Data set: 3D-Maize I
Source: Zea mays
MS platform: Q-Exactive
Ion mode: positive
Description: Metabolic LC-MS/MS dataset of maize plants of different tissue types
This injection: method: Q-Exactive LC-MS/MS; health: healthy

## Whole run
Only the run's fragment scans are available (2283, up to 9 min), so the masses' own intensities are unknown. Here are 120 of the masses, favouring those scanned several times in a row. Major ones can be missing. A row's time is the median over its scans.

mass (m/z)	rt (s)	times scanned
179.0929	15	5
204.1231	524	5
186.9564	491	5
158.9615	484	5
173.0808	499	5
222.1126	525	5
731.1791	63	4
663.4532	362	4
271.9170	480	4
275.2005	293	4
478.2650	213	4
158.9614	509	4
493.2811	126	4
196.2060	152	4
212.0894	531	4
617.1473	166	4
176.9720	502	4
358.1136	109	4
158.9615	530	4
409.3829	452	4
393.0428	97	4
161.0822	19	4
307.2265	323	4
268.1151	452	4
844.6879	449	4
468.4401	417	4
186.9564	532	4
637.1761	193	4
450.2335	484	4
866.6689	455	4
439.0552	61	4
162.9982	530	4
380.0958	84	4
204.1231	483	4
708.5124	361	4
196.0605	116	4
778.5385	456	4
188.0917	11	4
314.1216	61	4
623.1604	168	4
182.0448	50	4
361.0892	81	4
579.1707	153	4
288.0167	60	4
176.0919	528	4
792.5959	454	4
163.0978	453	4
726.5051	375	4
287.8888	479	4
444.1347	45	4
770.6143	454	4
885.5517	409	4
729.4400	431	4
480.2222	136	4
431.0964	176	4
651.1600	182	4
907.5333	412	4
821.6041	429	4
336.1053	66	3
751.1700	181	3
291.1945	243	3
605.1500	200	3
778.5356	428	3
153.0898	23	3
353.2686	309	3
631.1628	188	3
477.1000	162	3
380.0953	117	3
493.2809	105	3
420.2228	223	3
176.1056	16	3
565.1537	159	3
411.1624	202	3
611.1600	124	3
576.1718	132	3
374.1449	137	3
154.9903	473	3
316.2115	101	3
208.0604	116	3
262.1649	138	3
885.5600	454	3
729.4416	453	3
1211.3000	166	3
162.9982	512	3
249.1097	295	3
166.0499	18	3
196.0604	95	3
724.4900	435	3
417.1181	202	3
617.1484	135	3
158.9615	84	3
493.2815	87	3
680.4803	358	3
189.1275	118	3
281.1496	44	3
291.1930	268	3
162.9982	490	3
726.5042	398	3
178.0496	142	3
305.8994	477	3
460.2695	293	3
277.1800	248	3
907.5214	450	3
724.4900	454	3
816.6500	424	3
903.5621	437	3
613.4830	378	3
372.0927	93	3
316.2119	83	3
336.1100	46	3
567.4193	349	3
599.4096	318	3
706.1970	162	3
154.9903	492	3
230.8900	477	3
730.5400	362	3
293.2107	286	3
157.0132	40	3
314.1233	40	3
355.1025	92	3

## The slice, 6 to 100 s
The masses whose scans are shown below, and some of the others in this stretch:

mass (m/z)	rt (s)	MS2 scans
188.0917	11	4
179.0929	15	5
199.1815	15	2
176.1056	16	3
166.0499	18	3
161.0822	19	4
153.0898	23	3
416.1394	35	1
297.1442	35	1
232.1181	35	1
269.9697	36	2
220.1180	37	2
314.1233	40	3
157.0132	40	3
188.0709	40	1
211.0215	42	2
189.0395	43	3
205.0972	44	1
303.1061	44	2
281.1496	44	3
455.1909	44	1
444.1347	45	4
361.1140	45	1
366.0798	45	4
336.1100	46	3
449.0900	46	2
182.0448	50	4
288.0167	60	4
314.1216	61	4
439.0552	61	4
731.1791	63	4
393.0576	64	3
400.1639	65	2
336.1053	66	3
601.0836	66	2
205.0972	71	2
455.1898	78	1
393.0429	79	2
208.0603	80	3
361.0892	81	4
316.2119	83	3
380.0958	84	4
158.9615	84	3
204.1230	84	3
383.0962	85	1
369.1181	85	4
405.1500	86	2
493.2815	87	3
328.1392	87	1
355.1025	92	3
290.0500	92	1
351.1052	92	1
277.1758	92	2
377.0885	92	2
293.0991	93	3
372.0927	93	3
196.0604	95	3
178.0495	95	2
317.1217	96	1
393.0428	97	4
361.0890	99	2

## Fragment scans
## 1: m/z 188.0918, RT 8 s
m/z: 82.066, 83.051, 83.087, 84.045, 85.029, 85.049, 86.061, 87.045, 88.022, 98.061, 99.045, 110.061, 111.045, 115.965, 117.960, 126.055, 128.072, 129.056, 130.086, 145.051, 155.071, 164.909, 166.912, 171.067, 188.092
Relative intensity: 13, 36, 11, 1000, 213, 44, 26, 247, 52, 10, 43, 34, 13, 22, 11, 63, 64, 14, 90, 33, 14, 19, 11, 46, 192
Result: Composition C8H14NO4+; not identified further. (p = 0.98)

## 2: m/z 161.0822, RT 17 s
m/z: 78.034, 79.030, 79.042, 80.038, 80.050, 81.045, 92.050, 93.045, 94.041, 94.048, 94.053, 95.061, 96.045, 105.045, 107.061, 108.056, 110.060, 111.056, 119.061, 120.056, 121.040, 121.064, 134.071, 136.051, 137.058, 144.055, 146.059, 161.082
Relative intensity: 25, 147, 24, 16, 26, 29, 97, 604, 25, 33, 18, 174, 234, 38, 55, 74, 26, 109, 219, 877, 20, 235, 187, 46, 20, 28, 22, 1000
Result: Peaks explained: 120.056 C6H6N3+, 93.045 C5H5N2+. Composition C8H9N4+; not identified further. (p = 1.00)

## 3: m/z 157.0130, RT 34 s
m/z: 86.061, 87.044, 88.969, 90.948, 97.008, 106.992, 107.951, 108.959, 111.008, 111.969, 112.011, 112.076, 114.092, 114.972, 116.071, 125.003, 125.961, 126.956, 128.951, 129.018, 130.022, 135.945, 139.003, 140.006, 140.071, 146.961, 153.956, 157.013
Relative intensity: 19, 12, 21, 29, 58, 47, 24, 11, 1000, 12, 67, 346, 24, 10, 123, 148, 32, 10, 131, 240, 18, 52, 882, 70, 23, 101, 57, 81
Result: Composition C6H5O5+; not identified further. This scan alone may not settle the call. (p = 0.98)

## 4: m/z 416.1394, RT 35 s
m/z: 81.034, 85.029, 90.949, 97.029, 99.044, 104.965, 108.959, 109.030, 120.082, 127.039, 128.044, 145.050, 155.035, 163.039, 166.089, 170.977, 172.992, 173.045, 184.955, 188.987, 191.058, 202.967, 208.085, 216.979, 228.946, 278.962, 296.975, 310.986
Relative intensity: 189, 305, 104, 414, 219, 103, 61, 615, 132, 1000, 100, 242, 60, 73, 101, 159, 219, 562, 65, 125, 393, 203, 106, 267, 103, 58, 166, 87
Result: Fragments: 173.045 C7H9O5+, 127.039 C6H7O3+, 97.029 C5H5O2+. Composition C14H26NO13+; not identified further. (p = 0.95) Likely class: Organooxygen compounds.

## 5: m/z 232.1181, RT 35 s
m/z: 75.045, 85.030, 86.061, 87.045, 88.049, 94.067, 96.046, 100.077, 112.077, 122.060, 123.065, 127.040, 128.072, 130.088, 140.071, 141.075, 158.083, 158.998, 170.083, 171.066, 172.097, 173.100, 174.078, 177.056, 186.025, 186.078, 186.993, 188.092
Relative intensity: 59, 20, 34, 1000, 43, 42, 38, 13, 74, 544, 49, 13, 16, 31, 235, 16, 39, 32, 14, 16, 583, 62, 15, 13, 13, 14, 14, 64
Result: Tentative composition C10H18NO5+. (p = 0.81).
Possible structures for C10H17NO5 [M+H]+ (probability):
- 2-[acetyl(2-acetyloxyethyl)amino]ethyl acetate, CC(=O)OCCN(CCOC(C)=O)C(C)=O: 20%
- not listed: 80%

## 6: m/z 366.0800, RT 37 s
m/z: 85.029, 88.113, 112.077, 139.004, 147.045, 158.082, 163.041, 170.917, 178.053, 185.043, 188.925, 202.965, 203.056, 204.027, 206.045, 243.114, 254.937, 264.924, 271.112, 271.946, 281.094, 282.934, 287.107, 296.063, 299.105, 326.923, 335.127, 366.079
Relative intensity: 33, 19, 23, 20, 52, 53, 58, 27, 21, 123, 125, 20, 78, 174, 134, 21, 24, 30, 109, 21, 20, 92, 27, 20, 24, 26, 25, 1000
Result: Fragment formulas: 206.045 C10H8NO4+, 204.027 C8H7NNaO4+, 203.056 C8H11O6+, 185.043 C6H10NaO5+, 158.082 C7H12NO3+, 147.045 C9H7O2+. C14H17NNaO9+; most likely C14H17NO9 as [M+Na]+. No structure assigned. (p = 0.74)

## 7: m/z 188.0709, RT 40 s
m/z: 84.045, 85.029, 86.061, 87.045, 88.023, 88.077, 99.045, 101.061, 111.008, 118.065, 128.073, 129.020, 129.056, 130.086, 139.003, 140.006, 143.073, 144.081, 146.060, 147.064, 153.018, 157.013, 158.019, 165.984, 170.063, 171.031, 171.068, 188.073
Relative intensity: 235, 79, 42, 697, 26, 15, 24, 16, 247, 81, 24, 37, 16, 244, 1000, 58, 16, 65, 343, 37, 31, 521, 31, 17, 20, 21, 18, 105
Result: Peaks explained: 146.060 C9H8NO+, 118.065 C8H8N+, 85.029 C4H5O2+, 84.045 C4H6NO+. Tentative composition C11H10NO2+. Much of the strong signal is not assigned to this ion.

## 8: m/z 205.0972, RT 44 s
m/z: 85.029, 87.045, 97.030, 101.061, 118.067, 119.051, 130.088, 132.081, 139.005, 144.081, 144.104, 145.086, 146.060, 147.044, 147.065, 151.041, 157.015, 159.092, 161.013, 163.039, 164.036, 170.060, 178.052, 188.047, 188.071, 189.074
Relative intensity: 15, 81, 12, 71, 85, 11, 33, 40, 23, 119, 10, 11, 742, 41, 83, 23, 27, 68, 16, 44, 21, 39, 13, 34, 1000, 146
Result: Level 2: Tryptophan | C11H12N2O2 | [M+H]+ | NC(Cc1c[nH]c2ccccc12)C(=O)O Alternative with the same formula: O=C(O)CNCc1c[nH]c2ccccc12.

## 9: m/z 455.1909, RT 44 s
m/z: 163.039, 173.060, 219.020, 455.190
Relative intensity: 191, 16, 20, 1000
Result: Tentatively 1,4,7,14,17,20-hexaoxacyclohexacosane-8,13,21,26-tetrone, O=C1CCCCC(=O)OCCOCCOC(=O)CCCCC(=O)OCCOCCO1 (C20H32O10, [M+Na]+). Another ion of the same compound would help confirm this. (p = 0.53)

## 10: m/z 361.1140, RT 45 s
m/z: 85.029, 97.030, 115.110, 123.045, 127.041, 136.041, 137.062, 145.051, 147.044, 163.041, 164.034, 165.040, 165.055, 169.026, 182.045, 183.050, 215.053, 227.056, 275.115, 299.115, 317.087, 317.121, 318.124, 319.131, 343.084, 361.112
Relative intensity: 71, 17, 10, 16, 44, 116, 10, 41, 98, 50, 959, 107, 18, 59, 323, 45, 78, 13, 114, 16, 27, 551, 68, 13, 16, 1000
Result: Neutral losses: C3H2O3 to 275.115. Low-mass fragments fit 85.029 C4H5O2+.

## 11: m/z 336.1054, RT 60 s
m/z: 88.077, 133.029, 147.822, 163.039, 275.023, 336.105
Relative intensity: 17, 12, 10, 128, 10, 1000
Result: C14H19NNaO7+; most likely C14H19NO7 as [M+Na]+. No structure assigned. Another ion of the same compound would help confirm this. (p = 0.85)

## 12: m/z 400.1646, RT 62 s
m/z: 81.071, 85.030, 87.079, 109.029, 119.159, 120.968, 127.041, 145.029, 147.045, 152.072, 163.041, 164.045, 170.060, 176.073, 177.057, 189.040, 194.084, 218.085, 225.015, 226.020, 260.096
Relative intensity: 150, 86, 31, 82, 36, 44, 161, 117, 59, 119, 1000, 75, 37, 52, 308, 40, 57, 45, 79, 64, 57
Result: Assigned ions: 152.072 C8H10NO2+, 147.045 C9H7O2+, 145.029 C9H5O2+, 109.029 C6H5O2+, 85.030 C4H5O2+. Tentative composition C24H22N3O3+. (p = 0.51)

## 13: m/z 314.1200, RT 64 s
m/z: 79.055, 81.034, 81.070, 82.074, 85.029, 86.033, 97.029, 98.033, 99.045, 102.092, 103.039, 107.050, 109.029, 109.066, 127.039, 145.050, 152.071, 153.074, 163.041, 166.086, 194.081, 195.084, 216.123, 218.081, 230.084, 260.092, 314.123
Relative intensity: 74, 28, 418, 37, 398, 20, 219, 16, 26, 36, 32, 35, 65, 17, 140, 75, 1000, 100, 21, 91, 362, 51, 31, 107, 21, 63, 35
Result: Tentative formulas, best first: C18H17FNO3+, score 0.13. Low-mass fragments fit 109.029 C6H5O2+, 97.029 C5H5O2+, 85.029 C4H5O2+, 81.070 C6H9+, 79.055 C6H7+.

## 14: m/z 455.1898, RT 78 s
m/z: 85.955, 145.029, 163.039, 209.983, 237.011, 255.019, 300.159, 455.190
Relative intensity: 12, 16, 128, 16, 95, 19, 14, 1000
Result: Composition C20H32NaO10+; not identified further. Another ion of the same compound would help confirm this.

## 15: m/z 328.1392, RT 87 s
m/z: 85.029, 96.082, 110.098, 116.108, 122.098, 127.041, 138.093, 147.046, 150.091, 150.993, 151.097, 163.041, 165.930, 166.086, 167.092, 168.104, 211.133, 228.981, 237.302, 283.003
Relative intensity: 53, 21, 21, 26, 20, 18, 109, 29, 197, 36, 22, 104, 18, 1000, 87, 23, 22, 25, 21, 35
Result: Assigned product ions: 166.086 C9H12NO2+, 150.091 C9H12NO+, 85.029 C4H5O2+. Tentative composition C15H22NO7+. (p = 0.64)

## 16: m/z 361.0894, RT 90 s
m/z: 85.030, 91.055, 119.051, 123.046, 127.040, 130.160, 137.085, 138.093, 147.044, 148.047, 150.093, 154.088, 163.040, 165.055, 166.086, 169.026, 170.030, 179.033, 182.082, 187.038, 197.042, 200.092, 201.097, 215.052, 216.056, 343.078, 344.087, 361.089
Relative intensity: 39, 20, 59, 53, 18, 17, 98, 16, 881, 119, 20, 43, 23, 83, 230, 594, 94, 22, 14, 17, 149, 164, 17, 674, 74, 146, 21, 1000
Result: Assigned ions: 215.052 C7H12NaO6+, 197.042 C7H10NaO5+, 169.026 C9H6NaO2+, 165.055 C9H9O3+, 147.044 C9H7O2+. Tentatively 4-P-Coumaroylquinic acid, O=C(C=Cc1ccc(O)cc1)OC1C(O)CC(O)(C(=O)O)CC1O or a related isomer (C16H18O8, [M+Na]+). (p = 0.66) Likely class: Organooxygen compounds.

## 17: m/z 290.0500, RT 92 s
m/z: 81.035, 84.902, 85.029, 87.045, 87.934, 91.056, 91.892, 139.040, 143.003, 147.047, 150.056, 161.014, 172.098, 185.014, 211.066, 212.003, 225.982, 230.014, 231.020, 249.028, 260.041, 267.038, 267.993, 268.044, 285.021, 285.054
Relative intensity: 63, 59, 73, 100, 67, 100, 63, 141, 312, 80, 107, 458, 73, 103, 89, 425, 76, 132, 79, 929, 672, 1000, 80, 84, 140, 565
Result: Neutral losses: CH2O to 260.041, C6H6 to 212.003. Low-mass fragments fit 139.040 C7H7O3+, 85.029 C4H5O2+.

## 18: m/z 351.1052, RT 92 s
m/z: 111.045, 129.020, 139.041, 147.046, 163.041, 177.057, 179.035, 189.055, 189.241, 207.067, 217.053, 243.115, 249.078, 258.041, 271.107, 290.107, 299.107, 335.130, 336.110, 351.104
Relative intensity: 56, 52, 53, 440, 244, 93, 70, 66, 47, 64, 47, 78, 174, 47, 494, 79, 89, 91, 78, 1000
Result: Composition C15H20NaO8+; not identified further. Another ion of the same compound would help confirm this. Much of the strong signal is not assigned to this ion.

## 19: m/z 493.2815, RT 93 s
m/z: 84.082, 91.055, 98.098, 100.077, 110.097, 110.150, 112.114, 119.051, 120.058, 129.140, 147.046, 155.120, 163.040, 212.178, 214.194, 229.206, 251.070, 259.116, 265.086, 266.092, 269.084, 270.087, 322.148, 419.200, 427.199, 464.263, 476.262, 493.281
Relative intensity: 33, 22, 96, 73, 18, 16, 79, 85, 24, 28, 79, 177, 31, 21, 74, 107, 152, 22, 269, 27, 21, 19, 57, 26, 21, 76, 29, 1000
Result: Composition C28H37N4O4+; not identified further. This scan alone may not settle the call.

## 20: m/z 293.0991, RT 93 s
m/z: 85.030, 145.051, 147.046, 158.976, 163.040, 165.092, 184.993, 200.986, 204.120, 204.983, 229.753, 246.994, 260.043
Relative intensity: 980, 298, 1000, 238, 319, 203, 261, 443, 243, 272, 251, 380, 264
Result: Low-mass fragments fit 165.092 C10H13O2+, 145.051 C7H5N4+.

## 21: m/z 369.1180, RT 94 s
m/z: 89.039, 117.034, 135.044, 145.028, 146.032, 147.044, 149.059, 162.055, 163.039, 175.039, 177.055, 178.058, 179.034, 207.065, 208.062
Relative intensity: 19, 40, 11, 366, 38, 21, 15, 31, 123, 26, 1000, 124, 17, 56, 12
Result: Tentatively 3-O-Feruloylquinic acid, COc1cc(C=CC(=O)OC2CC(O)(C(=O)O)CC(O)C2O)ccc1O (C17H20O9, [M+H]+). (p = 0.69). Likely class: Organooxygen compounds.
Possible structures for C17H20O9 [M+H]+ (probability):
- 3-O-Feruloylquinic acid, COc1cc(C=CC(=O)OC2CC(O)(C(=O)O)CC(O)C2O)ccc1O: 69%
- COc1ccc(C=CC(=O)OC2CC(O)(C(=O)O)CC(O)C2O)cc1O: 8%
- 4-Feruloylquinic acid, COc1cc(C=CC(=O)OC2C(O)CC(O)(C(=O)O)CC2O)ccc1O: 4%
- not listed: 19%

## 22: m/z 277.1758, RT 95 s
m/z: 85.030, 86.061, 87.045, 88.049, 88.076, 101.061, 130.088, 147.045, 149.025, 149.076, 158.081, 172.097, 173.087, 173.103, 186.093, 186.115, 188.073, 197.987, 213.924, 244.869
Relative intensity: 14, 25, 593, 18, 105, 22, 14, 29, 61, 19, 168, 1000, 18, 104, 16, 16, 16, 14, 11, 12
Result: Assigned ions: 172.097 C8H14NO3+, 158.081 C7H12NO3+, 87.045 C4H7O2+. Tentative composition C12H25N2O5+. (p = 0.90)

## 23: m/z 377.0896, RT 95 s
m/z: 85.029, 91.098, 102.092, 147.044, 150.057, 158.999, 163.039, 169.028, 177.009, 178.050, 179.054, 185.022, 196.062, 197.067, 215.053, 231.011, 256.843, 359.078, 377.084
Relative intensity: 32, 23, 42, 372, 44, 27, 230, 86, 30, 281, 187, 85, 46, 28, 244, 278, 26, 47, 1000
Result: Low-mass fragments fit 102.092 C5H12NO+, 85.029 C4H5O2+.

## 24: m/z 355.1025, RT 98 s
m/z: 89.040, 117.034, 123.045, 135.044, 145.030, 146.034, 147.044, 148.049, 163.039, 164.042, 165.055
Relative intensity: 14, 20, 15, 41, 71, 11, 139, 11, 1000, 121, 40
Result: Level 2: Chlorogenic Acid | C16H18O9 | [M+H]+ | O=C(C=Cc1ccc(O)c(O)c1)OC1CC(O)(C(=O)O)CC(O)C1O The isomer Cryptochlorogenic acid (O=C(C=Cc1ccc(O)c(O)c1)OC1C(O)CC(O)(C(=O)O)CC1O) fits about as well. (Organic oxygen compounds / Organooxygen compounds)

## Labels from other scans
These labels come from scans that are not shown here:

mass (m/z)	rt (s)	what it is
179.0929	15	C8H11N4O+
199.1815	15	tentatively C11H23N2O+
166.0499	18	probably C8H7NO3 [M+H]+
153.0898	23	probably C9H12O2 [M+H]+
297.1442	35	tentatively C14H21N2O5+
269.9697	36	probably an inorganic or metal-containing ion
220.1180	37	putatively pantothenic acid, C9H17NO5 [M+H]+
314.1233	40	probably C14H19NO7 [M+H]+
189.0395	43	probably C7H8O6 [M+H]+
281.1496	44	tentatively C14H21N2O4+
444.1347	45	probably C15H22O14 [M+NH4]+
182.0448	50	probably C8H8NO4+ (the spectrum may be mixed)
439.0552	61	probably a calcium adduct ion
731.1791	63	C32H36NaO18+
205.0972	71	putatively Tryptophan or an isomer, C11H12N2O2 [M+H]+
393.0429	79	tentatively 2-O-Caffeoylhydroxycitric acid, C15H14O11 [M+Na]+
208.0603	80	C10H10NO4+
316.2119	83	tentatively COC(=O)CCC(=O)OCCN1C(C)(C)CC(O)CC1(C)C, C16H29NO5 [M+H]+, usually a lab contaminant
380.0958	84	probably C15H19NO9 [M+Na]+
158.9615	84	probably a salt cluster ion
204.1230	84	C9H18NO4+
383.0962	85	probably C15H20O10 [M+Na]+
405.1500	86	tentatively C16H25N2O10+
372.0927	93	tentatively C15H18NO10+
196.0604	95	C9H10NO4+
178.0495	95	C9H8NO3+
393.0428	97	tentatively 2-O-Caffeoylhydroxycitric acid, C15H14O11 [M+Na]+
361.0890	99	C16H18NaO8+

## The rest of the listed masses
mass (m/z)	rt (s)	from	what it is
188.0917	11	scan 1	C8H14NO4+
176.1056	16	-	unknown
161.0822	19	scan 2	C8H9N4+
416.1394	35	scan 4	C14H26NO13+
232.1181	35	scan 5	tentatively C10H18NO5+
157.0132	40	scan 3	probably C6H5O5+
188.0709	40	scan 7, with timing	probably [M+H-NH3]+ of the molecule that gives 205.0972 (putatively Tryptophan or an isomer)
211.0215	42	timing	probably [M+Na]+ of the molecule that gives 189.0395 (C7H8O6)
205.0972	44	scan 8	putatively Tryptophan or an isomer, C11H12N2O2 [M+H]+
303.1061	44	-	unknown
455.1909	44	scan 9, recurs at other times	tentatively 1,4,7,14,17,20-hexaoxacyclohexacosane-8,13,21,26-tetrone, C20H32O10 [M+Na]+, usually a lab contaminant (perhaps background, or a peak's tail)
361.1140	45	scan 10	unknown
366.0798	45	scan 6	probably C14H17NO9 [M+Na]+
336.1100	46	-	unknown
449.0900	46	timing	probably [M+Na]+ of the molecule that gives 444.1347 (C15H22O14)
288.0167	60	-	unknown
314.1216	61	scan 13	unknown
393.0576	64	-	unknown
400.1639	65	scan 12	tentatively C24H22N3O3+
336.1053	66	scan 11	probably C14H19NO7 [M+Na]+
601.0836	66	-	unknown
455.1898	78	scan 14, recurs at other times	probably C20H32NaO10+ (perhaps background, or a peak's tail)
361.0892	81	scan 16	tentatively 4-P-Coumaroylquinic acid or an isomer, C16H18O8 [M+Na]+
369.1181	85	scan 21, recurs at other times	tentatively 3-O-Feruloylquinic acid, C17H20O9 [M+H]+ (perhaps background, or a peak's tail)
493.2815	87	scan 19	probably C28H37N4O4+
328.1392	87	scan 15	tentatively C15H22NO7+
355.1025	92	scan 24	putatively Chlorogenic Acid or an isomer, C16H18O9 [M+H]+
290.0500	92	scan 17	unknown
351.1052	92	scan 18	probably C15H20NaO8+ (the spectrum may be mixed)
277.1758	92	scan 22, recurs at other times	tentatively C12H25N2O5+ (perhaps background, or a peak's tail)
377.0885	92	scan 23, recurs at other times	unknown (perhaps background, or a peak's tail)
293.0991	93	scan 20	unknown
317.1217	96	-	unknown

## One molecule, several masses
- At 43 s, 2 masses probably come from one molecule, C7H8O6: 189.0395 [M+H]+ and 211.0215 [M+Na]+.
- At 44 s, 2 masses probably come from one molecule, putatively Tryptophan or an isomer (C11H12N2O2): 205.0972 [M+H]+ and 188.0709 [M+H-NH3]+.
- At 45 s, 2 masses probably come from one molecule, C15H22O14: 444.1347 [M+NH4]+ and 449.0900 [M+Na]+.